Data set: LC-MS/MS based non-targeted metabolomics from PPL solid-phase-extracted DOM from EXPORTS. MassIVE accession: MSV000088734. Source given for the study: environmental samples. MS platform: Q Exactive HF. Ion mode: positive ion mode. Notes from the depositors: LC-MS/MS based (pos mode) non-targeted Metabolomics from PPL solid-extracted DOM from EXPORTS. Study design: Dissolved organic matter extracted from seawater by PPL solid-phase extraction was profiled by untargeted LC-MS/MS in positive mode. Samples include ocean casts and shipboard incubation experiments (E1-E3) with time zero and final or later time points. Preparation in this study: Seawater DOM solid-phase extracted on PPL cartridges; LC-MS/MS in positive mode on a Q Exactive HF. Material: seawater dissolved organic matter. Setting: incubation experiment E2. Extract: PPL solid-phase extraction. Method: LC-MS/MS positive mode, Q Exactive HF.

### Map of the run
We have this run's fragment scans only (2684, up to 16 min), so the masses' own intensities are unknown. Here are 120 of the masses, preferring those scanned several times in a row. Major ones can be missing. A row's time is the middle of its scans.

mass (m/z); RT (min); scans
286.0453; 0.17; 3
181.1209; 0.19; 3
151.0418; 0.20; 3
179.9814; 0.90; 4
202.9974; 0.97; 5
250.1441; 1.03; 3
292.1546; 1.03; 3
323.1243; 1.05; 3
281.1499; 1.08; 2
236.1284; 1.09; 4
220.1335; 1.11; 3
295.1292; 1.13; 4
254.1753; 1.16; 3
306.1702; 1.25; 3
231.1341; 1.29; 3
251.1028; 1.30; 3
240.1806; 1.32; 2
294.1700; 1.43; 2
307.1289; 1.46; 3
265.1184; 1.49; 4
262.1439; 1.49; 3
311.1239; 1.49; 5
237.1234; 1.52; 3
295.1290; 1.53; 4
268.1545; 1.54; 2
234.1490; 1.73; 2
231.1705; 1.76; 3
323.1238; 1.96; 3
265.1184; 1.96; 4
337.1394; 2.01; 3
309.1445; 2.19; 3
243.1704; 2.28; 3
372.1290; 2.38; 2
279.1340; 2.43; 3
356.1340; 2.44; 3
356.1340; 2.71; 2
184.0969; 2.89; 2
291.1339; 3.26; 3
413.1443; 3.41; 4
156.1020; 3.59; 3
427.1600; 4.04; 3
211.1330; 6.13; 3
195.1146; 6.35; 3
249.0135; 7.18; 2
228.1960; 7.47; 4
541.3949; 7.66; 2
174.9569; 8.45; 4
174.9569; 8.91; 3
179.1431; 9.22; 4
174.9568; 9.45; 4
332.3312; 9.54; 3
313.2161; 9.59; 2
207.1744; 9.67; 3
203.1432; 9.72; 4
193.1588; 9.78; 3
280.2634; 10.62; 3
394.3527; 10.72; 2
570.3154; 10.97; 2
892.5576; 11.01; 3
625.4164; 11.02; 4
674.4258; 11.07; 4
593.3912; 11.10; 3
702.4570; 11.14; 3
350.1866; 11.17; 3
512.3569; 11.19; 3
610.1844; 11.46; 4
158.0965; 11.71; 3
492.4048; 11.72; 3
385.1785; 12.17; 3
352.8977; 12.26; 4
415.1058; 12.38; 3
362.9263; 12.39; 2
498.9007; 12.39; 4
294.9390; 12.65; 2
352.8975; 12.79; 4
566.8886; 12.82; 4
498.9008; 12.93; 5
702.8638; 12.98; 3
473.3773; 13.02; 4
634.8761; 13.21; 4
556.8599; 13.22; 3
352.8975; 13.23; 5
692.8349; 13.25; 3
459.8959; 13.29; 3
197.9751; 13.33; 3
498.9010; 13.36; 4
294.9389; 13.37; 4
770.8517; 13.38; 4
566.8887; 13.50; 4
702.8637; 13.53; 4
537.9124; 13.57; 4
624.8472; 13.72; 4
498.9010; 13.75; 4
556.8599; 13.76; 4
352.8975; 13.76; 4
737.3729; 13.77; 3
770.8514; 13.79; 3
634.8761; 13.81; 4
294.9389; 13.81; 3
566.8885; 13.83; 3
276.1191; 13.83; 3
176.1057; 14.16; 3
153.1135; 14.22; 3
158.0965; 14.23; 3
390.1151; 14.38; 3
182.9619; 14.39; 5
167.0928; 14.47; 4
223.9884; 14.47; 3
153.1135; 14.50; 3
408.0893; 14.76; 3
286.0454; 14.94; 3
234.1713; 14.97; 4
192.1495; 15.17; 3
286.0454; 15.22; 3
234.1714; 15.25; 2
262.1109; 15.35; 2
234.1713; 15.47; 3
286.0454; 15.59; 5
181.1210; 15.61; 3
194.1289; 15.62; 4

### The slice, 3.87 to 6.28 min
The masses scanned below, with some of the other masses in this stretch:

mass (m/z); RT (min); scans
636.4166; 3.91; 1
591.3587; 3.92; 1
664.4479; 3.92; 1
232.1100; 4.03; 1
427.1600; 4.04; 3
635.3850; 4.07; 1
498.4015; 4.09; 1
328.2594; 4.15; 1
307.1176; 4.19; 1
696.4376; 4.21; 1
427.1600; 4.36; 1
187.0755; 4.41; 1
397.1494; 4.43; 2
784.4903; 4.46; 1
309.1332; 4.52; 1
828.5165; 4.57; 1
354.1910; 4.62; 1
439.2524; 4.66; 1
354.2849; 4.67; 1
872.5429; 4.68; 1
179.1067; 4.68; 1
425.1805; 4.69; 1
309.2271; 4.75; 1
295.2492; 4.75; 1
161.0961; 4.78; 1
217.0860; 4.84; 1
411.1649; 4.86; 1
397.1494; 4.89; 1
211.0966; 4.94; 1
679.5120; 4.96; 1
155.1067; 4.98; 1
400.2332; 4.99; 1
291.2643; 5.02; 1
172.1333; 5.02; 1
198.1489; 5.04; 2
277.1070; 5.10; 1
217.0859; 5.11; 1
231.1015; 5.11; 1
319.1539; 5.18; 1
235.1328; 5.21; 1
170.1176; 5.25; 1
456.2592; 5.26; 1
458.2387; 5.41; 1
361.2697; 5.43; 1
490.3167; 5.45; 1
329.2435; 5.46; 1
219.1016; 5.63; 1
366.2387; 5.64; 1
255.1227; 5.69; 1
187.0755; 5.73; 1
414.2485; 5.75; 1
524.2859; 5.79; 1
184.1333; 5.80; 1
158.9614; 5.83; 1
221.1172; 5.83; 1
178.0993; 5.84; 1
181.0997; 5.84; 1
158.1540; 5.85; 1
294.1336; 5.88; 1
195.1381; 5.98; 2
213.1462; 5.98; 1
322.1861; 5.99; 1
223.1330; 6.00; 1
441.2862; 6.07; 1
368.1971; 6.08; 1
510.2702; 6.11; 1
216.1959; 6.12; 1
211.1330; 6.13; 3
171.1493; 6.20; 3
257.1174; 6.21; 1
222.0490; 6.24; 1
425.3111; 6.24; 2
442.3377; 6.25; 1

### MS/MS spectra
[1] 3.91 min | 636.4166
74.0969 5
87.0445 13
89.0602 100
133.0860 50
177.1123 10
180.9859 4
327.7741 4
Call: C28H62NO14+; most likely C28H58O14 as [M+NH4]+. No structure assigned. Confidence 0.93. Likely class: Organooxygen compounds.
Fragment ions: 177.1123: C8H17O4+; 133.0860: C6H13O3+; 89.0602: C4H9O2+; 87.0445: C4H7O2+
Candidates for C28H58O14 [M+NH4]+, with the chance of each: CCOCCOCCOCCOCCOCCOCCOCCOCCOCCOCCOCCOCCOCCO 0.19; OCCOCCOCCOCCOCCOCCOCCCCOCCOCCOCCOCCOCCOCCO (in silico) 0.13; none of these 0.68

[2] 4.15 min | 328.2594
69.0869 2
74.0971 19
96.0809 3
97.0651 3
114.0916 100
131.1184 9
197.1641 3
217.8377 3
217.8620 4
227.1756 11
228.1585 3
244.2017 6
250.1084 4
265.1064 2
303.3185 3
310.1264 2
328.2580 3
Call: C17H34N3O3+; most likely C17H33N3O3 as [M+H]+. No structure assigned. Confidence 0.90. Likely class: Fatty Acyls.
Fragment ions: 328.2580: C17H34N3O3+ precursor; 244.2017: C12H26N3O2+; 227.1756: C12H23N2O2+; 131.1184: C6H15N2O+; 114.0916: C6H12NO+; 74.0971: C4H12N+
Candidates for C17H33N3O3 [M+H]+, with the chance of each: CCCCC(=O)NCCCCCC(=O)NCCCCCC(N)=O (in silico) 0.15; none of these 0.85

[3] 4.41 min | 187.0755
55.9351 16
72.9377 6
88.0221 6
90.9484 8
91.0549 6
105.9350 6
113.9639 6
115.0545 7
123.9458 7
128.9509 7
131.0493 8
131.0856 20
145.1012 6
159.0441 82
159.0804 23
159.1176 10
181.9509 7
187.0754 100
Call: Ion formula C12H11O2+; adduct and structure open. Confidence 0.94.
Fragment ions: 187.0754: C12H11O2+ precursor; 159.0804: C11H11O+; 159.0441: C10H7O2+; 131.0856: C10H11+; 131.0493: C9H7O+; 115.0545: C9H7+; 91.0549: C7H7+

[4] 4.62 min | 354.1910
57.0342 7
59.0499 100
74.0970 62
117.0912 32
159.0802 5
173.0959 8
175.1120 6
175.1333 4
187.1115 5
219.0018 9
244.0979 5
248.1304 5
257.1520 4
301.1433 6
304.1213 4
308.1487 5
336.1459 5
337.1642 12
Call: Ion formula C18H28NO6+; adduct and structure open. Confidence 0.97.
Fragment ions: 187.1115: C13H15O+; 175.1333: C9H19O3+; 175.1120: C12H15O+; 173.0959: C12H13O+; 159.0802: C11H11O+; 117.0912: C6H13O2+; 59.0499: C3H7O+; 57.0342: C3H5O+

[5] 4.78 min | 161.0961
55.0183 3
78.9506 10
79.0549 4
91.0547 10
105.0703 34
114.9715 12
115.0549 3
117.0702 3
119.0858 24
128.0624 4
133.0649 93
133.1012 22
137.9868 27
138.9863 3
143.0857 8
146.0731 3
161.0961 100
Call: Ion formula C11H13O+; adduct and structure open. Confidence 1.00.
Fragment ions: 161.0961: C11H13O+ precursor; 143.0857: C11H11+; 133.1012: C10H13+; 133.0649: C9H9O+; 119.0858: C9H11+; 105.0703: C8H9+; 91.0547: C7H7+

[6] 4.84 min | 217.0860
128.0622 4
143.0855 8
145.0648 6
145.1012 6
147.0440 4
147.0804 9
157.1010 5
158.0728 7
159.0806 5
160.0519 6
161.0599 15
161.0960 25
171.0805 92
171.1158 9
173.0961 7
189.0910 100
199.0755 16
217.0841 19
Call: Ion formula C13H13O3+; adduct and structure open. Confidence 1.00.
Fragment ions: 217.0841: C13H13O3+ precursor; 199.0755: C13H11O2+; 189.0910: C12H13O2+; 173.0961: C12H13O+; 171.0805: C12H11O+; 161.0960: C11H13O+; 161.0599: C10H9O2+; 159.0806: C11H11O+; 147.0804: C10H11O+; 147.0440: C9H7O2+; 145.1012: C11H13+; 145.0648: C10H9O+; 143.0855: C11H11+

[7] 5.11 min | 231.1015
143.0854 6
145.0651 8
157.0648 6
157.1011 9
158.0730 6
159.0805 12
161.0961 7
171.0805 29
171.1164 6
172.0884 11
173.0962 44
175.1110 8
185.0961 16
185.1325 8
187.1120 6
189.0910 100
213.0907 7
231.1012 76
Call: Ion formula C14H15O3+; adduct and structure open. Confidence 1.00.
Fragment ions: 231.1012: C14H15O3+ precursor; 213.0907: C14H13O2+; 189.0910: C12H13O2+; 187.1120: C13H15O+; 185.0961: C13H13O+; 173.0962: C12H13O+; 172.0884: C12H12O+•; 171.0805: C12H11O+; 161.0961: C11H13O+; 159.0805: C11H11O+; 157.1011: C12H13+; 157.0648: C11H9O+; 145.0651: C10H9O+; 143.0854: C11H11+

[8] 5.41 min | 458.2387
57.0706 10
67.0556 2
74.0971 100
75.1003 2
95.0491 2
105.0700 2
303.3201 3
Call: Tentative composition C22H36NO9+. Another ion of the same compound would help confirm this. Confidence 0.76.
Fragment ions: 74.0971: C4H12N+; 57.0706: C4H9+

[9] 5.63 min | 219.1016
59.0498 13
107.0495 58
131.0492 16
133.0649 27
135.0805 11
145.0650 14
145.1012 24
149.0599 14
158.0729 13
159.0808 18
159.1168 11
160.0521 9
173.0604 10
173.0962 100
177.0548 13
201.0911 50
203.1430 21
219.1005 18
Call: Ion formula C13H15O3+; adduct and structure open. Confidence 1.00.
Fragment ions: 219.1005: C13H15O3+ precursor; 201.0911: C13H13O2+; 177.0548: C10H9O3+; 173.0962: C12H13O+; 173.0604: C11H9O2+; 159.0808: C11H11O+; 158.0729: C11H10O+•; 149.0599: C9H9O2+; 145.1012: C11H13+; 145.0650: C10H9O+; 135.0805: C9H11O+; 133.0649: C9H9O+; 131.0492: C9H7O+; 107.0495: C7H7O+; 59.0498: C3H7O+

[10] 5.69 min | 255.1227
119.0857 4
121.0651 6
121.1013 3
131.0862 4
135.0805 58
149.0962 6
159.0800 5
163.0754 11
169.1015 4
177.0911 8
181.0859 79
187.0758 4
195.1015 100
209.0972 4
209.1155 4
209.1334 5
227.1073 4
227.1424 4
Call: C13H19O5+; most likely C13H18O5 as [M+H]+. No structure assigned. Confidence 0.90.
Fragment ions: 195.1015: C11H15O3+; 187.0758: C12H11O2+; 181.0859: C10H13O3+; 177.0911: C11H13O2+; 163.0754: C10H11O2+; 159.0800: C11H11O+; 149.0962: C10H13O+; 135.0805: C9H11O+; 121.0651: C8H9O+

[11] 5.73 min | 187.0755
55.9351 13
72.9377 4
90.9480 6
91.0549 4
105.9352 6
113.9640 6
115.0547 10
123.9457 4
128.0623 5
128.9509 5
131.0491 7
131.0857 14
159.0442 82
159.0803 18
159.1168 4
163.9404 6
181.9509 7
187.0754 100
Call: Ion formula C12H11O2+; adduct and structure open. Confidence 0.94.
Fragment ions: 187.0754: C12H11O2+ precursor; 159.0803: C11H11O+; 159.0442: C10H7O2+; 131.0857: C10H11+; 131.0491: C9H7O+; 115.0547: C9H7+; 91.0549: C7H7+

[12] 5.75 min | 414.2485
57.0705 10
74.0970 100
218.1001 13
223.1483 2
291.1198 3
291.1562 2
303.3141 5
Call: By mass alone: 74.0970 C4H12N+, 57.0705 C4H9+. No formula scored well. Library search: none.

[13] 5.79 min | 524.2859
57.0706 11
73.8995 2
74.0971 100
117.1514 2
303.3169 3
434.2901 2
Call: By mass alone: 74.0971 C4H12N+. Candidate ion formulas, none certain: C27H42NO9+ 0.35. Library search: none.

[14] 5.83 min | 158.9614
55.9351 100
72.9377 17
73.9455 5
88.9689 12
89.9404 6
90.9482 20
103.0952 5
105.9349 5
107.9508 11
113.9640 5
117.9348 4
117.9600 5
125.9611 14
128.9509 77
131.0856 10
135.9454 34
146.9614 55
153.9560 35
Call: Likely salt cluster ion. Confidence 0.80.

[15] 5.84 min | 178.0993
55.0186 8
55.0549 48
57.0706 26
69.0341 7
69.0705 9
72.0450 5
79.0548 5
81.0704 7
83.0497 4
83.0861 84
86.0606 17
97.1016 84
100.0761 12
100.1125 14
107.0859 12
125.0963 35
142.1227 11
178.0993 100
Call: C8H17ClNO+; most likely C8H16ClNO as [M+H]+. No structure assigned. Confidence 0.89.
Fragment ions: 178.0993: C8H17ClNO+ precursor; 142.1227: C8H16NO+; 100.1125: C6H14N+; 100.0761: C5H10NO+; 97.1016: C7H13+; 86.0606: C4H8NO+; 83.0861: C6H11+; 83.0497: C5H7O+; 81.0704: C6H9+; 79.0548: C6H7+; 72.0450: C3H6NO+; 69.0705: C5H9+; 69.0341: C4H5O+; 57.0706: C4H9+; 55.0549: C4H7+; 55.0186: C3H3O+
Candidates for C8H16ClNO [M+H]+, with the chance of each: 8-chlorooctanamide, NC(=O)CCCCCCCCl 0.34; 3-chlorooctanamide, CCCCCC(Cl)CC(N)=O 0.06; none of these 0.60

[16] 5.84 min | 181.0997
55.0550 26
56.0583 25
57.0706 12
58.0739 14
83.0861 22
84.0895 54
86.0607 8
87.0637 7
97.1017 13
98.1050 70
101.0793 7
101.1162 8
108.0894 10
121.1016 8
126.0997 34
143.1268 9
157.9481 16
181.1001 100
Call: By mass alone: 86.0607 C4H8NO+. No formula scored well. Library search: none.

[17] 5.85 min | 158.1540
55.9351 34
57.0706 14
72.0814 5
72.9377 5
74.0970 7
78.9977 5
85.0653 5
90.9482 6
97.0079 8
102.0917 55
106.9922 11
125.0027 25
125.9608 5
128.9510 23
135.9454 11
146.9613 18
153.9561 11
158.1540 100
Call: C9H20NO+; most likely C9H19NO as [M+H]+. No structure assigned.

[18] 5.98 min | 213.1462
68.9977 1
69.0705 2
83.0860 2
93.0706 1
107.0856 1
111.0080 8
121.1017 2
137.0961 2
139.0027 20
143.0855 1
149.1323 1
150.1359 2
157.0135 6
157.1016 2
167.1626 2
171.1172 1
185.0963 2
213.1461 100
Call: Ion formula C10H22NaO3+; adduct and structure open. Another ion of the same compound would help confirm this.

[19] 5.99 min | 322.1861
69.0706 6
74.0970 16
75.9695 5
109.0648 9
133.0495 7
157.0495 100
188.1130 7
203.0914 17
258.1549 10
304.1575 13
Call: C14H28NO7+; most likely C14H24O7 as [M+NH4]+. No structure assigned. Confidence 0.76.
Fragment ions: 203.0914: C9H15O5+; 157.0495: C7H9O4+; 133.0495: C5H9O4+; 109.0648: C7H9O+; 69.0706: C5H9+
Candidates for C14H24O7 [M+NH4]+, with the chance of each: CCCCOC(=O)CC(O)(CC(=O)OCC)C(=O)OCC 0.08; CCOC(=O)CC(O)(CC(=O)OC(C)(C)C)C(=O)OCC (in silico) 0.08; triethyl 2-ethoxypropane-1,2,3-tricarboxylate, CCOC(=O)CC(CC(=O)OCC)(OCC)C(=O)OCC 0.03; none of these 0.81

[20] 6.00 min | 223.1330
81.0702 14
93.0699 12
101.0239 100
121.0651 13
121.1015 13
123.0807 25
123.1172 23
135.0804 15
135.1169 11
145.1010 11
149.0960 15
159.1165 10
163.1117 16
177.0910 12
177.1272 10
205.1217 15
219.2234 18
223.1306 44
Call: Ion formula C13H19O3+; adduct and structure open. Confidence 1.00.
Fragment ions: 177.1272: C12H17O+; 177.0910: C11H13O2+; 163.1117: C11H15O+; 159.1165: C12H15+; 149.0960: C10H13O+; 145.1010: C11H13+; 135.1169: C10H15+; 135.0804: C9H11O+; 123.1172: C9H15+; 123.0807: C8H11O+; 121.1015: C9H13+; 121.0651: C8H9O+; 101.0239: C4H5O3+; 93.0699: C7H9+; 81.0702: C6H9+
Candidates for C13H18O3 [M+H]+, with the chance of each: CC1=C(C(=O)CCC(=O)O)C(C)(C)CC=C1 (in silico) 0.08; C=C(C)C=C(C)C1OC(=O)C(C)=C(O)C1C 0.04; none of these 0.88

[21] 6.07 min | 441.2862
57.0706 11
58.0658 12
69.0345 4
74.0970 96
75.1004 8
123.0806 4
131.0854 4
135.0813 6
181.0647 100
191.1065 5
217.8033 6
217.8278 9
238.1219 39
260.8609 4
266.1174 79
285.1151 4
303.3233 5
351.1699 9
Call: By mass alone: 135.0813 C9H11O+, 74.0970 C4H12N+. No formula scored well. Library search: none.

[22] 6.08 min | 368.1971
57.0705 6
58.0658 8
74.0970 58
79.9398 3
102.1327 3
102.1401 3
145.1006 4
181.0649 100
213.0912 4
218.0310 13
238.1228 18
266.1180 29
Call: Tentative composition C21H26N3O3+. Confidence 0.80.
Fragment ions: 266.1180: C17H16NO2+; 238.1228: C16H16NO+; 181.0649: C13H9O+; 74.0970: C4H12N+; 58.0658: C3H8N+; 57.0705: C4H9+

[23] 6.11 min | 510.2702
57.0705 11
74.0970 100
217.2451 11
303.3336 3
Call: By mass alone: 74.0970 C4H12N+, 57.0705 C4H9+. Candidate ion formulas, none certain: C26H40NO9+ 0.31. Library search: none.

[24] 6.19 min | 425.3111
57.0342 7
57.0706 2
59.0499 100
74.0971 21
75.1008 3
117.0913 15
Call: [M+H]+ of C21H44O8; a weak lead is CC(O)COCC(C)OCC(C)OCC(C)OCC(C)OCC(C)OCC(C)O or something close to it. Confidence 0.52. Likely class: Organooxygen compounds.
Fragment ions: 117.0913: C6H13O2+; 59.0499: C3H7O+; 57.0342: C3H5O+

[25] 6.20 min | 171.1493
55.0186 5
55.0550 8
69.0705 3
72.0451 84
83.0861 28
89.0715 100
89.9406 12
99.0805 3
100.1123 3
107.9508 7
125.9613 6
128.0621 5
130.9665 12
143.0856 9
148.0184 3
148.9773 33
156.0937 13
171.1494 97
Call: Tentatively 3-Cyclohexyl-1,1-dimethylurea, CN(C)C(=O)NC1CCCCC1 (C9H18N2O, [M+H]+). Confidence 0.55.
Fragment ions: 171.1494: C9H19N2O+ precursor; 89.0715: C3H9N2O+; 83.0861: C6H11+; 72.0451: C3H6NO+; 55.0550: C4H7+; 55.0186: C3H3O+
Candidates for C9H18N2O [M+H]+, with the chance of each: 3-Cyclohexyl-1,1-dimethylurea, CN(C)C(=O)NC1CCCCC1 0.55; none of these 0.45

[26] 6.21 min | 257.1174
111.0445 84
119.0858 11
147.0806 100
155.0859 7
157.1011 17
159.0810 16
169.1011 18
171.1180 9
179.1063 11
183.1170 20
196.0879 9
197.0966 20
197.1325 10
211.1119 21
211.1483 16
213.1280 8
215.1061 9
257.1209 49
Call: Ion formula C16H17O3+; adduct and structure open. Confidence 0.99.
Fragment ions: 257.1209: C16H17O3+ precursor; 213.1280: C15H17O+; 211.1119: C15H15O+; 197.0966: C14H13O+; 183.1170: C14H15+; 171.1180: C13H15+; 169.1011: C13H13+; 159.0810: C11H11O+; 157.1011: C12H13+; 155.0859: C12H11+; 147.0806: C10H11O+; 119.0858: C9H11+; 111.0445: C6H7O2+

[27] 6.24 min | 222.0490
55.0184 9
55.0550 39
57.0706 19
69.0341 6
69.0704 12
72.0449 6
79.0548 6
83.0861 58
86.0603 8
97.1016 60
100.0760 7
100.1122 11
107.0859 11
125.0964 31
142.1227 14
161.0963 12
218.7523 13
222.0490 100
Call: Tentative composition C8H17BrNO+. Confidence 0.65.
Fragment ions: 222.0490: C8H17BrNO+ precursor; 142.1227: C8H16NO+; 107.0859: C8H11+; 100.1122: C6H14N+; 100.0760: C5H10NO+; 97.1016: C7H13+; 86.0603: C4H8NO+; 83.0861: C6H11+; 79.0548: C6H7+; 72.0449: C3H6NO+; 69.0704: C5H9+; 69.0341: C4H5O+; 57.0706: C4H9+; 55.0550: C4H7+; 55.0184: C3H3O+
Candidates for C8H16BrNO [M+H]+, with the chance of each: CCCCCC(Br)CC(N)=O (in silico) 0.06; 8-bromooctanamide, NC(=O)CCCCCCCBr 0.04; none of these 0.90

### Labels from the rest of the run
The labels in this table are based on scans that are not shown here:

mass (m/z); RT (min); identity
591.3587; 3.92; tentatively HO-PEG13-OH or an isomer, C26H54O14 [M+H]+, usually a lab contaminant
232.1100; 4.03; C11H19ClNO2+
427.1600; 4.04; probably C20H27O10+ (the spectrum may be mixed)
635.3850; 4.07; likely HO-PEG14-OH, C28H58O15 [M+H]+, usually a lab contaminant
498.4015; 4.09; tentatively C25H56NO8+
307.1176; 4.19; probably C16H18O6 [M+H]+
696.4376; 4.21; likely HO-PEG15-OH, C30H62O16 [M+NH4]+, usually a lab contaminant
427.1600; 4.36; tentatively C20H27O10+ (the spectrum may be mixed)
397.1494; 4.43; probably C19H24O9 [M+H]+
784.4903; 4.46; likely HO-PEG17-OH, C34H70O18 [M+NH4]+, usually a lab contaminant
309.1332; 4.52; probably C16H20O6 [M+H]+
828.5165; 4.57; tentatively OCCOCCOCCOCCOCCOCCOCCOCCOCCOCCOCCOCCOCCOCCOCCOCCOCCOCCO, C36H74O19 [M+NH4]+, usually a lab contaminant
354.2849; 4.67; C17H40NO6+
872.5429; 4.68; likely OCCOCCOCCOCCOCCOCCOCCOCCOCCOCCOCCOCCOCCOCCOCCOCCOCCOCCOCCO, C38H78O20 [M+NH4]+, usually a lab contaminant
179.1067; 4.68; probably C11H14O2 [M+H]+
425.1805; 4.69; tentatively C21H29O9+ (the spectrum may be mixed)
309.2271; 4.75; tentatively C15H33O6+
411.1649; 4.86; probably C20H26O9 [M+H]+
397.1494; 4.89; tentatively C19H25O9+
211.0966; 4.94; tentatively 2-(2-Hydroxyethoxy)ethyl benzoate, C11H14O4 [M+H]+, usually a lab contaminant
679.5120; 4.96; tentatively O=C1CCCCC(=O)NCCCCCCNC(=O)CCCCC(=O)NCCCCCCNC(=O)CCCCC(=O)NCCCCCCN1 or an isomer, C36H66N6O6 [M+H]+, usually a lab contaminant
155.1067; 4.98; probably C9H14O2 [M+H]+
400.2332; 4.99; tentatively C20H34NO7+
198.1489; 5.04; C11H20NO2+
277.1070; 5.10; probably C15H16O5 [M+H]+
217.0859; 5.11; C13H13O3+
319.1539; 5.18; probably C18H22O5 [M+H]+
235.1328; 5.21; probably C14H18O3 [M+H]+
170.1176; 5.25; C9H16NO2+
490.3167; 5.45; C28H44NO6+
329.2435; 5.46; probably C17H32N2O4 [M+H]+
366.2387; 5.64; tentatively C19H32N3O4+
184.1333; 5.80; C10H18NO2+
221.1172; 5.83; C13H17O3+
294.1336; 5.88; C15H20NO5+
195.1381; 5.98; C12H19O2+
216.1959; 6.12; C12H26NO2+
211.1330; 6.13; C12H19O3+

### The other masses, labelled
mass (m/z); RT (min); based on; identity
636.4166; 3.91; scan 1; probably C28H58O14 [M+NH4]+
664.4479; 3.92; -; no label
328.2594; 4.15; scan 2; probably C17H33N3O3 [M+H]+
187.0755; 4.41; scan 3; C12H11O2+
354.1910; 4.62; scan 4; C18H28NO6+
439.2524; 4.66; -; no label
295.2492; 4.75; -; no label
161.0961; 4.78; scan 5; C11H13O+
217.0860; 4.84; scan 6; C13H13O3+
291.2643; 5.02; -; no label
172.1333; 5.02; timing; probably [M+NH4]+ of the molecule that gives 155.1067 (C9H14O2)
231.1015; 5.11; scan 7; C14H15O3+
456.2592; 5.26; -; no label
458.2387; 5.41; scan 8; tentatively C22H36NO9+
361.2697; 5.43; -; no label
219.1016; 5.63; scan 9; C13H15O3+
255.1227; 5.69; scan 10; probably C13H18O5 [M+H]+
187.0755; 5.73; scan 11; C12H11O2+
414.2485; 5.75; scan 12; no label
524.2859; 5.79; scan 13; no label
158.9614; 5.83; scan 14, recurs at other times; probably a salt cluster ion (perhaps background, or a peak's tail)
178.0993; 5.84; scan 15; probably C8H16ClNO [M+H]+
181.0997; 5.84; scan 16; no label
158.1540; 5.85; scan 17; probably C9H19NO [M+H]+
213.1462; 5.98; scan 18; probably C10H22NaO3+
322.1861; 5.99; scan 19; probably C14H24O7 [M+NH4]+
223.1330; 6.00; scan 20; C13H19O3+
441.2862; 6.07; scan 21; no label
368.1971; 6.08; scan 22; tentatively C21H26N3O3+
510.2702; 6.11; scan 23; no label
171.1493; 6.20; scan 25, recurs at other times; tentatively 3-Cyclohexyl-1,1-dimethylurea, C9H18N2O [M+H]+ (perhaps background, or a peak's tail)
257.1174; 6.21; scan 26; C16H17O3+
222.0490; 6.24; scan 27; tentatively C8H17BrNO+
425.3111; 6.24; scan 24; tentatively CC(O)COCC(C)OCC(C)OCC(C)OCC(C)OCC(C)OCC(C)O or an isomer, C21H44O8 [M+H]+, usually a lab contaminant
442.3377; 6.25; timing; probably [M+NH4]+ of the molecule that gives 425.3111 (tentatively CC(O)COCC(C)OCC(C)OCC(C)OCC(C)OCC(C)OCC(C)O or an isomer), usually a lab contaminant

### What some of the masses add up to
- At 4.98 min, 2 masses probably come from one molecule, C9H14O2: 155.1067 [M+H]+ and 172.1333 [M+NH4]+.
- At 6.24 min, 2 masses probably come from one molecule, tentatively CC(O)COCC(C)OCC(C)OCC(C)OCC(C)OCC(C)OCC(C)O or an isomer (C21H44O8), usually a lab contaminant: 425.3111 [M+H]+ and 442.3377 [M+NH4]+.